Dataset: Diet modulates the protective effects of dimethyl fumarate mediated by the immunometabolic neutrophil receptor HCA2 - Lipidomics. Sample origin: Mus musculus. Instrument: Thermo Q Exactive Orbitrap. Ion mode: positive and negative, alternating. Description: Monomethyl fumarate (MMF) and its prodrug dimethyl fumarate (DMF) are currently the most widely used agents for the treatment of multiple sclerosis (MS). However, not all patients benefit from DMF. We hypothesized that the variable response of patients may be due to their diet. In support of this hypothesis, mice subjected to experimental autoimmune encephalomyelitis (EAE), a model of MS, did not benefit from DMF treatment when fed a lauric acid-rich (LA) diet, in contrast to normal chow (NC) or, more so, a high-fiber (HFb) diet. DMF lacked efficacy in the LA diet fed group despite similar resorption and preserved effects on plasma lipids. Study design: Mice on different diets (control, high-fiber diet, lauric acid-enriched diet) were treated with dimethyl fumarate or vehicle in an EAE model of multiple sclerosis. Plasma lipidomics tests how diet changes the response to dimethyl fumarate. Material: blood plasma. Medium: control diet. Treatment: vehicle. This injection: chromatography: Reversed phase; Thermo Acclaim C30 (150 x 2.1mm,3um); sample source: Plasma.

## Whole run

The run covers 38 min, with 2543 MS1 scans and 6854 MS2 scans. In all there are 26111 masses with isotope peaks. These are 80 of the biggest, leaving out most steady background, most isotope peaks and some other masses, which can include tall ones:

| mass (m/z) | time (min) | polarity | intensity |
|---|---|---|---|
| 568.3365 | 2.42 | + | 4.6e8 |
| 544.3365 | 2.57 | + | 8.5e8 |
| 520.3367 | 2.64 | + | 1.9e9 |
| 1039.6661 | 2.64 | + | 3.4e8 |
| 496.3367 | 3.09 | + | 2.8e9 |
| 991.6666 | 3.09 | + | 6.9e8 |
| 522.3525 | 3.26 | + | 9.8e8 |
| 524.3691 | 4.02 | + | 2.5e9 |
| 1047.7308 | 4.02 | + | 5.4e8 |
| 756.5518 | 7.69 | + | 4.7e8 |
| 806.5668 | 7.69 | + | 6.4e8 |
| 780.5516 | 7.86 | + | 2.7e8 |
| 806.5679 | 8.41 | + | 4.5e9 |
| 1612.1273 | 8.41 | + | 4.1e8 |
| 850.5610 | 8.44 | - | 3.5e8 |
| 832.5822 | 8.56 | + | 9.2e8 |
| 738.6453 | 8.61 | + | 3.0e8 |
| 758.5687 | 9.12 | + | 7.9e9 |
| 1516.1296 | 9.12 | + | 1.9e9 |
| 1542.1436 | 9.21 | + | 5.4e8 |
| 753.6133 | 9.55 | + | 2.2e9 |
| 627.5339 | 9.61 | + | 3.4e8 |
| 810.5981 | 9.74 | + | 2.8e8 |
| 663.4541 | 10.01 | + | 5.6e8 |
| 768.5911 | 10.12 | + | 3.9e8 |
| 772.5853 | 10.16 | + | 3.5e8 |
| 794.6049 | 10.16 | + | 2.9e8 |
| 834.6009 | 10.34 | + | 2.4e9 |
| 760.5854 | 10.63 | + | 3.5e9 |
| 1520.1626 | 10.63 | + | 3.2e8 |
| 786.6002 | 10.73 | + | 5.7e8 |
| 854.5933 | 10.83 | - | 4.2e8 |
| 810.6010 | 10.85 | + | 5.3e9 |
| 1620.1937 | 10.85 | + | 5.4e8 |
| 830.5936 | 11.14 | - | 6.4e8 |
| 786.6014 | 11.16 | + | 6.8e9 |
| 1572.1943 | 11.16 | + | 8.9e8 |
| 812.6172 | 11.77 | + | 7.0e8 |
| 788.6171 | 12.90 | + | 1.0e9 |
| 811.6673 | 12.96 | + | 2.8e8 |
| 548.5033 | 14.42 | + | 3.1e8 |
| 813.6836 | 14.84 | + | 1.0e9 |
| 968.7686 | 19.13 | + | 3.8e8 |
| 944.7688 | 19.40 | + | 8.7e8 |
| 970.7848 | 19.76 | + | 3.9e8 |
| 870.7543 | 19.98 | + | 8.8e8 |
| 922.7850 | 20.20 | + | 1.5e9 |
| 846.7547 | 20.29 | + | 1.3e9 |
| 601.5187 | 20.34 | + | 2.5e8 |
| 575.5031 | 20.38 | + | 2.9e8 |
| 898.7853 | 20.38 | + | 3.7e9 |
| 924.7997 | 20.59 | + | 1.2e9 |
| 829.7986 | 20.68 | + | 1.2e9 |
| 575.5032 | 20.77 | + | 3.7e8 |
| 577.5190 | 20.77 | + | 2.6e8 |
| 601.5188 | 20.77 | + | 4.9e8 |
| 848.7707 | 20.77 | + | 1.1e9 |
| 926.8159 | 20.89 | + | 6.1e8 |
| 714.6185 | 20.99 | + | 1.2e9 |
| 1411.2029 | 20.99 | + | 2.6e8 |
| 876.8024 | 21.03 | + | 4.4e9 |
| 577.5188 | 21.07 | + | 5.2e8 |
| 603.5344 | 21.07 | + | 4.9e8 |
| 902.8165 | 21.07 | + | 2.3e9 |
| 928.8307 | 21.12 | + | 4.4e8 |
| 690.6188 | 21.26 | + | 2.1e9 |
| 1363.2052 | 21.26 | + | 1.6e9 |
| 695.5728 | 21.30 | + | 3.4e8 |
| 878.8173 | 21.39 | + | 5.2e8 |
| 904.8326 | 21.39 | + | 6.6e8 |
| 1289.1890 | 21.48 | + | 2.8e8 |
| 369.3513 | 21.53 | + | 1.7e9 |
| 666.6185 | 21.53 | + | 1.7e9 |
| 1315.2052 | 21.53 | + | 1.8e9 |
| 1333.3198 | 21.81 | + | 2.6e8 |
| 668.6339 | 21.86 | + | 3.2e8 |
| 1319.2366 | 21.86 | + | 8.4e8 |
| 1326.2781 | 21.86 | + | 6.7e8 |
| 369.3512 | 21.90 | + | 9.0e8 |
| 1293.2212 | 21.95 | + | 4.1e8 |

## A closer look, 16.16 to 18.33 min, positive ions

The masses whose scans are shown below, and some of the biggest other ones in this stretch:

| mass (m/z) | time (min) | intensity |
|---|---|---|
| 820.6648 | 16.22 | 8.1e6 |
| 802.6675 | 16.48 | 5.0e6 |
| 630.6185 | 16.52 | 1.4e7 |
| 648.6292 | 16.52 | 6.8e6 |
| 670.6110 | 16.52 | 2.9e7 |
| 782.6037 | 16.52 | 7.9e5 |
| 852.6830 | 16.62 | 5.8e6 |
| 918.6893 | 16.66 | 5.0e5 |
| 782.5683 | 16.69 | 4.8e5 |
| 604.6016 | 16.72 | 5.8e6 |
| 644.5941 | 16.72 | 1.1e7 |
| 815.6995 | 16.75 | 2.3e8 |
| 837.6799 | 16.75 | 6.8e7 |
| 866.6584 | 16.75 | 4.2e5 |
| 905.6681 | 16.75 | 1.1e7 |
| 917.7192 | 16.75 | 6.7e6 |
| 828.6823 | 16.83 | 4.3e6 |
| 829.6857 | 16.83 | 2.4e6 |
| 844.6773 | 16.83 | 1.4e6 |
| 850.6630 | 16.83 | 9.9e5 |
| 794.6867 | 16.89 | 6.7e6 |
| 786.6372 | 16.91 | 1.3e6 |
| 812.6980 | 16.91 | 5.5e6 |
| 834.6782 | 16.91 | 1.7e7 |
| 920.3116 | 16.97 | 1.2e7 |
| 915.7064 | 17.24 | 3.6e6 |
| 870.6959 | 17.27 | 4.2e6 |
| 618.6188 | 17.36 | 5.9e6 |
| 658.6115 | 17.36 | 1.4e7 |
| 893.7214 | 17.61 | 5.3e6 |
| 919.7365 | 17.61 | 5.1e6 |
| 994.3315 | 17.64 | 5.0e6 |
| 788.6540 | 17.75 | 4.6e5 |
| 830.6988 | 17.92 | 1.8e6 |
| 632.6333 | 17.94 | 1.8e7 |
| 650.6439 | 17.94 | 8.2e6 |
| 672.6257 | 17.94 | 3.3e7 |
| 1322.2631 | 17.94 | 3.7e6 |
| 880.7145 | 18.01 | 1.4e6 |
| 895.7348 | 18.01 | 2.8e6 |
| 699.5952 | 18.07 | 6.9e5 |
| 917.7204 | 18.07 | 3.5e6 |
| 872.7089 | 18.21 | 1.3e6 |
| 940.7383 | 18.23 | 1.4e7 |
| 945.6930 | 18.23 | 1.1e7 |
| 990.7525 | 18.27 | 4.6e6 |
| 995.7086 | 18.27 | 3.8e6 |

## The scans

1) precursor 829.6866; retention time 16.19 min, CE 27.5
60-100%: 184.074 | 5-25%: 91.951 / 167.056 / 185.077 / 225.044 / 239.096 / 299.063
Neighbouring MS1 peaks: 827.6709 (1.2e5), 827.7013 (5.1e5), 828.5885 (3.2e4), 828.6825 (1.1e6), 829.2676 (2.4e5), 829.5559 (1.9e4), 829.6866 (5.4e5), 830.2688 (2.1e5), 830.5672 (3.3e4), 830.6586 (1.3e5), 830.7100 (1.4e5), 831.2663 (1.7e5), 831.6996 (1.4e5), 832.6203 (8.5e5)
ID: Probably PC O-40:2, C48H94NO7P, as [M+H]+. The selected precursor is its M+1 isotope peak.

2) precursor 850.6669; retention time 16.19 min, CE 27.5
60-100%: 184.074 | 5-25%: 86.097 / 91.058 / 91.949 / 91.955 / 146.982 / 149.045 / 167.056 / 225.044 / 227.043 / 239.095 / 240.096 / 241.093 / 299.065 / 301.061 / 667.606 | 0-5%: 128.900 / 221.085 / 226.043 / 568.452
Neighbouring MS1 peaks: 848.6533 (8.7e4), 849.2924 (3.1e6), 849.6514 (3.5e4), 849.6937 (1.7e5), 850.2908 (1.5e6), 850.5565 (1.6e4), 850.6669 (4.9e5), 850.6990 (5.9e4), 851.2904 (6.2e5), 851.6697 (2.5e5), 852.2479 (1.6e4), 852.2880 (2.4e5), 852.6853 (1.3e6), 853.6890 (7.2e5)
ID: Assigned product ions: 667.606 C45H79O3+, 301.061 C16H14O4P+, 184.074 C5H15NO4P+, 86.097 C5H12N+. Ion C50H93NO7P+, likely [M+H]+ of C50H92NO7P; structure open. Class: Glycerophospholipids. The spectrum may be mixed.

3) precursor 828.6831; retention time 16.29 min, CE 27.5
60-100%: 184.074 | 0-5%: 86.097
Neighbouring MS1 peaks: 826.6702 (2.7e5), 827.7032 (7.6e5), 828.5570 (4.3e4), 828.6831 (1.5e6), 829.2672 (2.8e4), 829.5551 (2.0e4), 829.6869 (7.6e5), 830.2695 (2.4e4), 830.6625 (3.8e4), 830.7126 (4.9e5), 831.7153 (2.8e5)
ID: Fragments: 184.074 C5H15NO4P+, 86.097 C5H12N+. Level 3: PC O-40:2 | C48H94NO7P | [M+H]+.

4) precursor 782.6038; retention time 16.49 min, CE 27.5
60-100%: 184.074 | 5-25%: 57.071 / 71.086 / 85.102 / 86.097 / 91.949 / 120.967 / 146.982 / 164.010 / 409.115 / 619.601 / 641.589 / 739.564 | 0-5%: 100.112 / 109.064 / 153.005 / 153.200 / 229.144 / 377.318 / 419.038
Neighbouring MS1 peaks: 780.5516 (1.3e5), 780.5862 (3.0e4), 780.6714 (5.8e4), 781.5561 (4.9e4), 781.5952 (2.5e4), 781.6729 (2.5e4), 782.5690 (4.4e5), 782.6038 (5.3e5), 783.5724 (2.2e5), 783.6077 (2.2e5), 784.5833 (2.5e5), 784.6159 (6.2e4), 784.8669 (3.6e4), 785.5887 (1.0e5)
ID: Assigned ions: 739.564 C41H81NaO7P+, 164.010 C2H8NNaO4P+, 71.086 C5H11+. Tentative composition C43H86NNaO7P+. Class: Glycerophospholipids.

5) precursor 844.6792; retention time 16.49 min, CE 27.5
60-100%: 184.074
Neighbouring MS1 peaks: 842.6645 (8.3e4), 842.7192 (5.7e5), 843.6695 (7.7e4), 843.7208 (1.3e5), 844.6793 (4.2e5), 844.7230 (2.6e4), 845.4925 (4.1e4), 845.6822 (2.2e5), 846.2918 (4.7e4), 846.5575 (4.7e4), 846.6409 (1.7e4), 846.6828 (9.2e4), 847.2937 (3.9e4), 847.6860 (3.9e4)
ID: Ion C48H95NO8P+, likely [M+H]+ of C48H94NO8P; structure open. Class: Glycerophospholipids.

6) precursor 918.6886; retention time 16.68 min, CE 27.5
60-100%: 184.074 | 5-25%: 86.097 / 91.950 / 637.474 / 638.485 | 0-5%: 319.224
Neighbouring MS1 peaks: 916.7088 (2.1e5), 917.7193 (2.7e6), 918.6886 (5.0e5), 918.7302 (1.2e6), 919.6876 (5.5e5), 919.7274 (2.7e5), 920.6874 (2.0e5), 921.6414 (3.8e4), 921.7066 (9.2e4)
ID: Fragments: 184.074 C5H15NO4P+, 86.097 C5H12N+. Ion C54H97NO8P+, likely [M+H]+ of C54H96NO8P; structure open. Class: Glycerophospholipids.

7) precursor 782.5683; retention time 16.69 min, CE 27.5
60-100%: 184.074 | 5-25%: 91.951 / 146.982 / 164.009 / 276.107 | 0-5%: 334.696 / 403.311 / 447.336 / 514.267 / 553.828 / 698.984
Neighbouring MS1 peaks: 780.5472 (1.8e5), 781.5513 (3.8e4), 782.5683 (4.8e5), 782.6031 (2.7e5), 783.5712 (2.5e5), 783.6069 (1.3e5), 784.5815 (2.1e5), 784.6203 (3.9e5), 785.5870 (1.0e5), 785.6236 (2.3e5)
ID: Ion C44H81NO8P+, likely [M+H]+ of C44H80NO8P; structure open. Class: Glycerophospholipids.

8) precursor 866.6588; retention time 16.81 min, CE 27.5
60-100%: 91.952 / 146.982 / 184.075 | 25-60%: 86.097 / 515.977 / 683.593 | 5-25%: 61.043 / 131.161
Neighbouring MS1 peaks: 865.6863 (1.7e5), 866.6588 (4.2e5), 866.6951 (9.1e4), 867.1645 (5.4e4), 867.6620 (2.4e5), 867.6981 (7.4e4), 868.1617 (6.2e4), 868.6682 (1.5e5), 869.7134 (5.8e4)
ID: This mass peaks at the same time as that of scan 5, and together they fit one molecule, C48H94NO8P, as [M+H]+ there and [M+Na]+ here. Peaks explained: 146.982 C2H5NaO4P+, 86.097 C5H12N+. Lipid PC 40:1 (C48H94NO8P, [M+Na]+); chains and positions are not fixed.

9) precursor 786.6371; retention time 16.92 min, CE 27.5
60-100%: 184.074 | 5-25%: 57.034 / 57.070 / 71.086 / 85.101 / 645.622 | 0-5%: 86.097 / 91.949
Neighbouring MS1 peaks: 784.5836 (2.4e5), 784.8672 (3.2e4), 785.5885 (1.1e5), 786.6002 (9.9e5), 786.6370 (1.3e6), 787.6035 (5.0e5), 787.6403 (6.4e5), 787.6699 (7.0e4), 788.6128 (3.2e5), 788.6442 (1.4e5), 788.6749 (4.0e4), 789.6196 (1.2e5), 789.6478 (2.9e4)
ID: Fragment formulas: 645.622 C43H81O3+, 184.074 C5H15NO4P+, 85.101 C6H13+, 71.086 C5H11+, 57.070 C4H9+, 57.034 C3H5O+. The ion is C45H89NO7P+. Class: Glycerophospholipids.

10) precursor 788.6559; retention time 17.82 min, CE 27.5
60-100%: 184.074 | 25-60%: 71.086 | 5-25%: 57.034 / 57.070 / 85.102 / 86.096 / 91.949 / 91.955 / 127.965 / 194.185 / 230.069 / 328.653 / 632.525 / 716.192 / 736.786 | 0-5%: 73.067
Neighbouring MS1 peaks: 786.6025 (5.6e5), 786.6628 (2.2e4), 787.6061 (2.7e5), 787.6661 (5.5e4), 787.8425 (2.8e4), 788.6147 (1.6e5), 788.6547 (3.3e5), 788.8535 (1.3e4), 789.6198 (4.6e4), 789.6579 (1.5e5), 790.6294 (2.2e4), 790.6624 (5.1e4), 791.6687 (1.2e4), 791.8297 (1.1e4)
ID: Assigned product ions: 184.074 C5H15NO4P+, 85.102 C6H13+, 71.086 C5H11+, 57.070 C4H9+. ether phosphatidylcholine; PC O-37:1; C45H90NO7P; [M+H]+.

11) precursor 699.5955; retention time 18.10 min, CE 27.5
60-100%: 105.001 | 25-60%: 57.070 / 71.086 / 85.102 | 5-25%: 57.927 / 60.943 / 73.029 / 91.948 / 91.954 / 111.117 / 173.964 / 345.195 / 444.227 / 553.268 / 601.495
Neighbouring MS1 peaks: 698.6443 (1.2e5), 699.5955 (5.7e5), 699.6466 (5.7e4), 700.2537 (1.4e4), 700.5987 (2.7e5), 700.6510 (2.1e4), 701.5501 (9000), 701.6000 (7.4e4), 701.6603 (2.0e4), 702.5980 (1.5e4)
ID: Tentative composition C42H83O5S+. A better scan would help confirm this.
Possible structures for C42H82O5S [M+H]+ (probability):
- octadecyl 3-(3-octadecoxy-3-oxopropyl)sulfinylpropanoate, CCCCCCCCCCCCCCCCCCOC(=O)CCS(=O)CCC(=O)OCCCCCCCCCCCCCCCCCC: 0.17
- none of these: 0.83

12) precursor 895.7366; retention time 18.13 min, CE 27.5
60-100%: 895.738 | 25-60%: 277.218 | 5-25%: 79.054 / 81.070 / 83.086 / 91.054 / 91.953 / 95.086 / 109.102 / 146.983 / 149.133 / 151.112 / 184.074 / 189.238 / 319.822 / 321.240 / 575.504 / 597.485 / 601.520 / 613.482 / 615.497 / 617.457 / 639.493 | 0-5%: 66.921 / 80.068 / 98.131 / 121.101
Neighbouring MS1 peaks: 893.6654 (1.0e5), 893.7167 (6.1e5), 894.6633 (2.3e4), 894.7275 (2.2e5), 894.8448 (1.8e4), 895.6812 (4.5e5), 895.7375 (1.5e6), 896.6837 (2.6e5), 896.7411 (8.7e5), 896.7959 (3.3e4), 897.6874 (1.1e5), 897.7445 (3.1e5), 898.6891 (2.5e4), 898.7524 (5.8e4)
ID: Low-mass fragments fit 149.133 C11H17+, 95.086 C7H11+, 83.086 C6H11+, 81.070 C6H9+, 79.054 C6H7+.

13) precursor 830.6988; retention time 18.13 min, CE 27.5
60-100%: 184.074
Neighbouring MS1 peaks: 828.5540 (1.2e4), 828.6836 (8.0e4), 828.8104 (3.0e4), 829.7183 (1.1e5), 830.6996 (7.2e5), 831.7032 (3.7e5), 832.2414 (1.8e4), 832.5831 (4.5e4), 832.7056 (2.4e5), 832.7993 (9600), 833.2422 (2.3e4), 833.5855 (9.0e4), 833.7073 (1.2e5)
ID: Probably PC O-40:1, C48H96NO7P, as [M+H]+.

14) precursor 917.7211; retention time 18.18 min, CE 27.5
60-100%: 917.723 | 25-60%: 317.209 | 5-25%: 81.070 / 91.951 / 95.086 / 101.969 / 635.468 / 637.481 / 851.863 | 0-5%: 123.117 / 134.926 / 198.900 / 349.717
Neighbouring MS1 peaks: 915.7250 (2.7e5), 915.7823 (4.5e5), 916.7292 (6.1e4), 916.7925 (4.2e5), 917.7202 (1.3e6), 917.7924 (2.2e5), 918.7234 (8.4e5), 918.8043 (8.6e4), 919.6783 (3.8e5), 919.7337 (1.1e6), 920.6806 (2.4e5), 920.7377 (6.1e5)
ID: Assigned ions: 317.209 C18H30NaO3+, 95.086 C7H11+. Tentative composition C57H98NaO7+.

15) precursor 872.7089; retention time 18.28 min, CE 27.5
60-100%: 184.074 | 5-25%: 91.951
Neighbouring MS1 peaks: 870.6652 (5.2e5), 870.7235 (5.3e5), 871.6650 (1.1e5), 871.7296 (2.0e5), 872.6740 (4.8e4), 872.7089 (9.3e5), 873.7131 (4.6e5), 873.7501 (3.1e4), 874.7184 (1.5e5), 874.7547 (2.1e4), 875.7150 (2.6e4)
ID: [M+H]+ of PC 42:1, C50H98NO8P (rule-based lipid annotation).

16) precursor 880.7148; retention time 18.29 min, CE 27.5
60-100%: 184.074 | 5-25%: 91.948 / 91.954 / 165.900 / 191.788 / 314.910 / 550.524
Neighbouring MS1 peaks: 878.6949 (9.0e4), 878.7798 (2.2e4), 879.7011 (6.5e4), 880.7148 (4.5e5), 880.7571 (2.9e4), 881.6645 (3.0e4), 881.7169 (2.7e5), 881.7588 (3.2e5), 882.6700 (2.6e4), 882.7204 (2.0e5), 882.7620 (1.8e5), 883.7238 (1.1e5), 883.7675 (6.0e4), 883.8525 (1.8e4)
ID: Peaks explained: 550.524 C35H68NO3+, 184.074 C5H15NO4P+. ether phosphatidylcholine; PC O-44:4; C52H98NO7P; [M+H]+.

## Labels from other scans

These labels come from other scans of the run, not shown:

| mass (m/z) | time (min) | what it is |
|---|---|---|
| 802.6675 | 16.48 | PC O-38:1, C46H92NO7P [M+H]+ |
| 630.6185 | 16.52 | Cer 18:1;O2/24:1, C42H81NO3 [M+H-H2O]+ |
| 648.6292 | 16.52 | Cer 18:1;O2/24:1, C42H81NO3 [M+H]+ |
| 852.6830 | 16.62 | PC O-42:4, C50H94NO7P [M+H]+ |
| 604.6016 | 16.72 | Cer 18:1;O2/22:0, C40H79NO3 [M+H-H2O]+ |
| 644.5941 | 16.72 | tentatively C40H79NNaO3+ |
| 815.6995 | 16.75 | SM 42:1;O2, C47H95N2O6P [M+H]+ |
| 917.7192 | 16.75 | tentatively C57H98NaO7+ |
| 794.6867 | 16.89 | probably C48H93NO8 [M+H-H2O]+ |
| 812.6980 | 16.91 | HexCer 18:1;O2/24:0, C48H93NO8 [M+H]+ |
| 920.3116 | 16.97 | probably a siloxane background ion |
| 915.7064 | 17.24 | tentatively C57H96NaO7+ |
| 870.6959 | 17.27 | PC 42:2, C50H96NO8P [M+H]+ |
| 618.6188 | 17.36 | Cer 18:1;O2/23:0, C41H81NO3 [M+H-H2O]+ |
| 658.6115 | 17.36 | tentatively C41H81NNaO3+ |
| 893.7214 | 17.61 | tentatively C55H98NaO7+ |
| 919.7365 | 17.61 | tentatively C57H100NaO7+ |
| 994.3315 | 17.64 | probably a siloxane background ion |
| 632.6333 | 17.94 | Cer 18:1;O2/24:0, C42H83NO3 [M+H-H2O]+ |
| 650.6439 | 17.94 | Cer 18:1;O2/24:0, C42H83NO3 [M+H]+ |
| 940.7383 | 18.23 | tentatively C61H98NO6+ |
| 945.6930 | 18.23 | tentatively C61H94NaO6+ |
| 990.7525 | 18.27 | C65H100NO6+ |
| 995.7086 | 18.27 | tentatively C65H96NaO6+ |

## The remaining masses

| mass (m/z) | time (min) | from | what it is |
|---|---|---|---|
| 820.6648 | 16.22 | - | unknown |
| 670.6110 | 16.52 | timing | probably [M+Na]+ of the molecule that gives 648.6292 (Cer 18:1;O2/24:1) |
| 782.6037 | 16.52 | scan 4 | tentatively C43H86NNaO7P+ |
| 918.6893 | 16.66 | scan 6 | probably C54H96NO8P [M+H]+ |
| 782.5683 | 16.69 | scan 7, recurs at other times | probably C44H80NO8P [M+H]+ (perhaps background, or a peak's tail) |
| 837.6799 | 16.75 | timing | probably [M+Na]+ of the molecule that gives 815.6995 (SM 42:1;O2) |
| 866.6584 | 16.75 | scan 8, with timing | probably [M+Na]+ of the molecule that gives 844.6773 (C48H94NO8P) |
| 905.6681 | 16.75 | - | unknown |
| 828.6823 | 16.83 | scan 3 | PC O-40:2, C48H94NO7P [M+H]+ |
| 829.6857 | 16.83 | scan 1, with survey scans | probably an isotope peak of 828.6823 |
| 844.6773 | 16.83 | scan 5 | probably C48H94NO8P [M+H]+ |
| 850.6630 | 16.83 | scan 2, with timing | probably C50H92NO7P [M+H]+ (the spectrum may be mixed), though it may just be [M+Na]+ of the molecule that gives 828.6823 (PC O-40:2) |
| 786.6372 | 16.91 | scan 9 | C45H89NO7P+ |
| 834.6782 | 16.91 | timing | probably [M+Na]+ of the molecule that gives 812.6980 (HexCer 18:1;O2/24:0) |
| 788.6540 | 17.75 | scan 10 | PC O-37:1, C45H90NO7P [M+H]+ |
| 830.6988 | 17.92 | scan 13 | likely PC O-40:1, C48H96NO7P [M+H]+ |
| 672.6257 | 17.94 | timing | probably [M+Na]+ of the molecule that gives 650.6439 (Cer 18:1;O2/24:0) |
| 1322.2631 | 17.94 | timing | probably [2M+Na]+ of the molecule that gives 650.6439 (Cer 18:1;O2/24:0) |
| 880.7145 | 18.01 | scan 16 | PC O-44:4, C52H98NO7P [M+H]+ |
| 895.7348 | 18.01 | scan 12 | unknown |
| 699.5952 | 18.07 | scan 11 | tentatively C42H83O5S+ |
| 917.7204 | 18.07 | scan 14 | tentatively C57H98NaO7+ |
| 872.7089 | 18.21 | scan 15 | PC 42:1, C50H98NO8P [M+H]+ |

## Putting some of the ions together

- At 16.52 min, 2 masses probably come from one molecule, Cer 18:1;O2/24:1 (C42H81NO3): 648.6292 [M+H]+ and 670.6110 [M+Na]+.
- At 16.75 min, 2 masses probably come from one molecule, SM 42:1;O2 (C47H95N2O6P): 815.6995 [M+H]+ and 837.6799 [M+Na]+.
- At 16.83 min, 2 masses probably come from one molecule, C48H94NO8P: 844.6773 [M+H]+ and 866.6584 [M+Na]+.
- At 16.91 min, 2 masses probably come from one molecule, HexCer 18:1;O2/24:0 (C48H93NO8): 812.6980 [M+H]+ and 834.6782 [M+Na]+.
- At 17.94 min, 3 masses probably come from one molecule, Cer 18:1;O2/24:0 (C42H83NO3): 650.6439 [M+H]+, 672.6257 [M+Na]+ and 1322.2631 [2M+Na]+.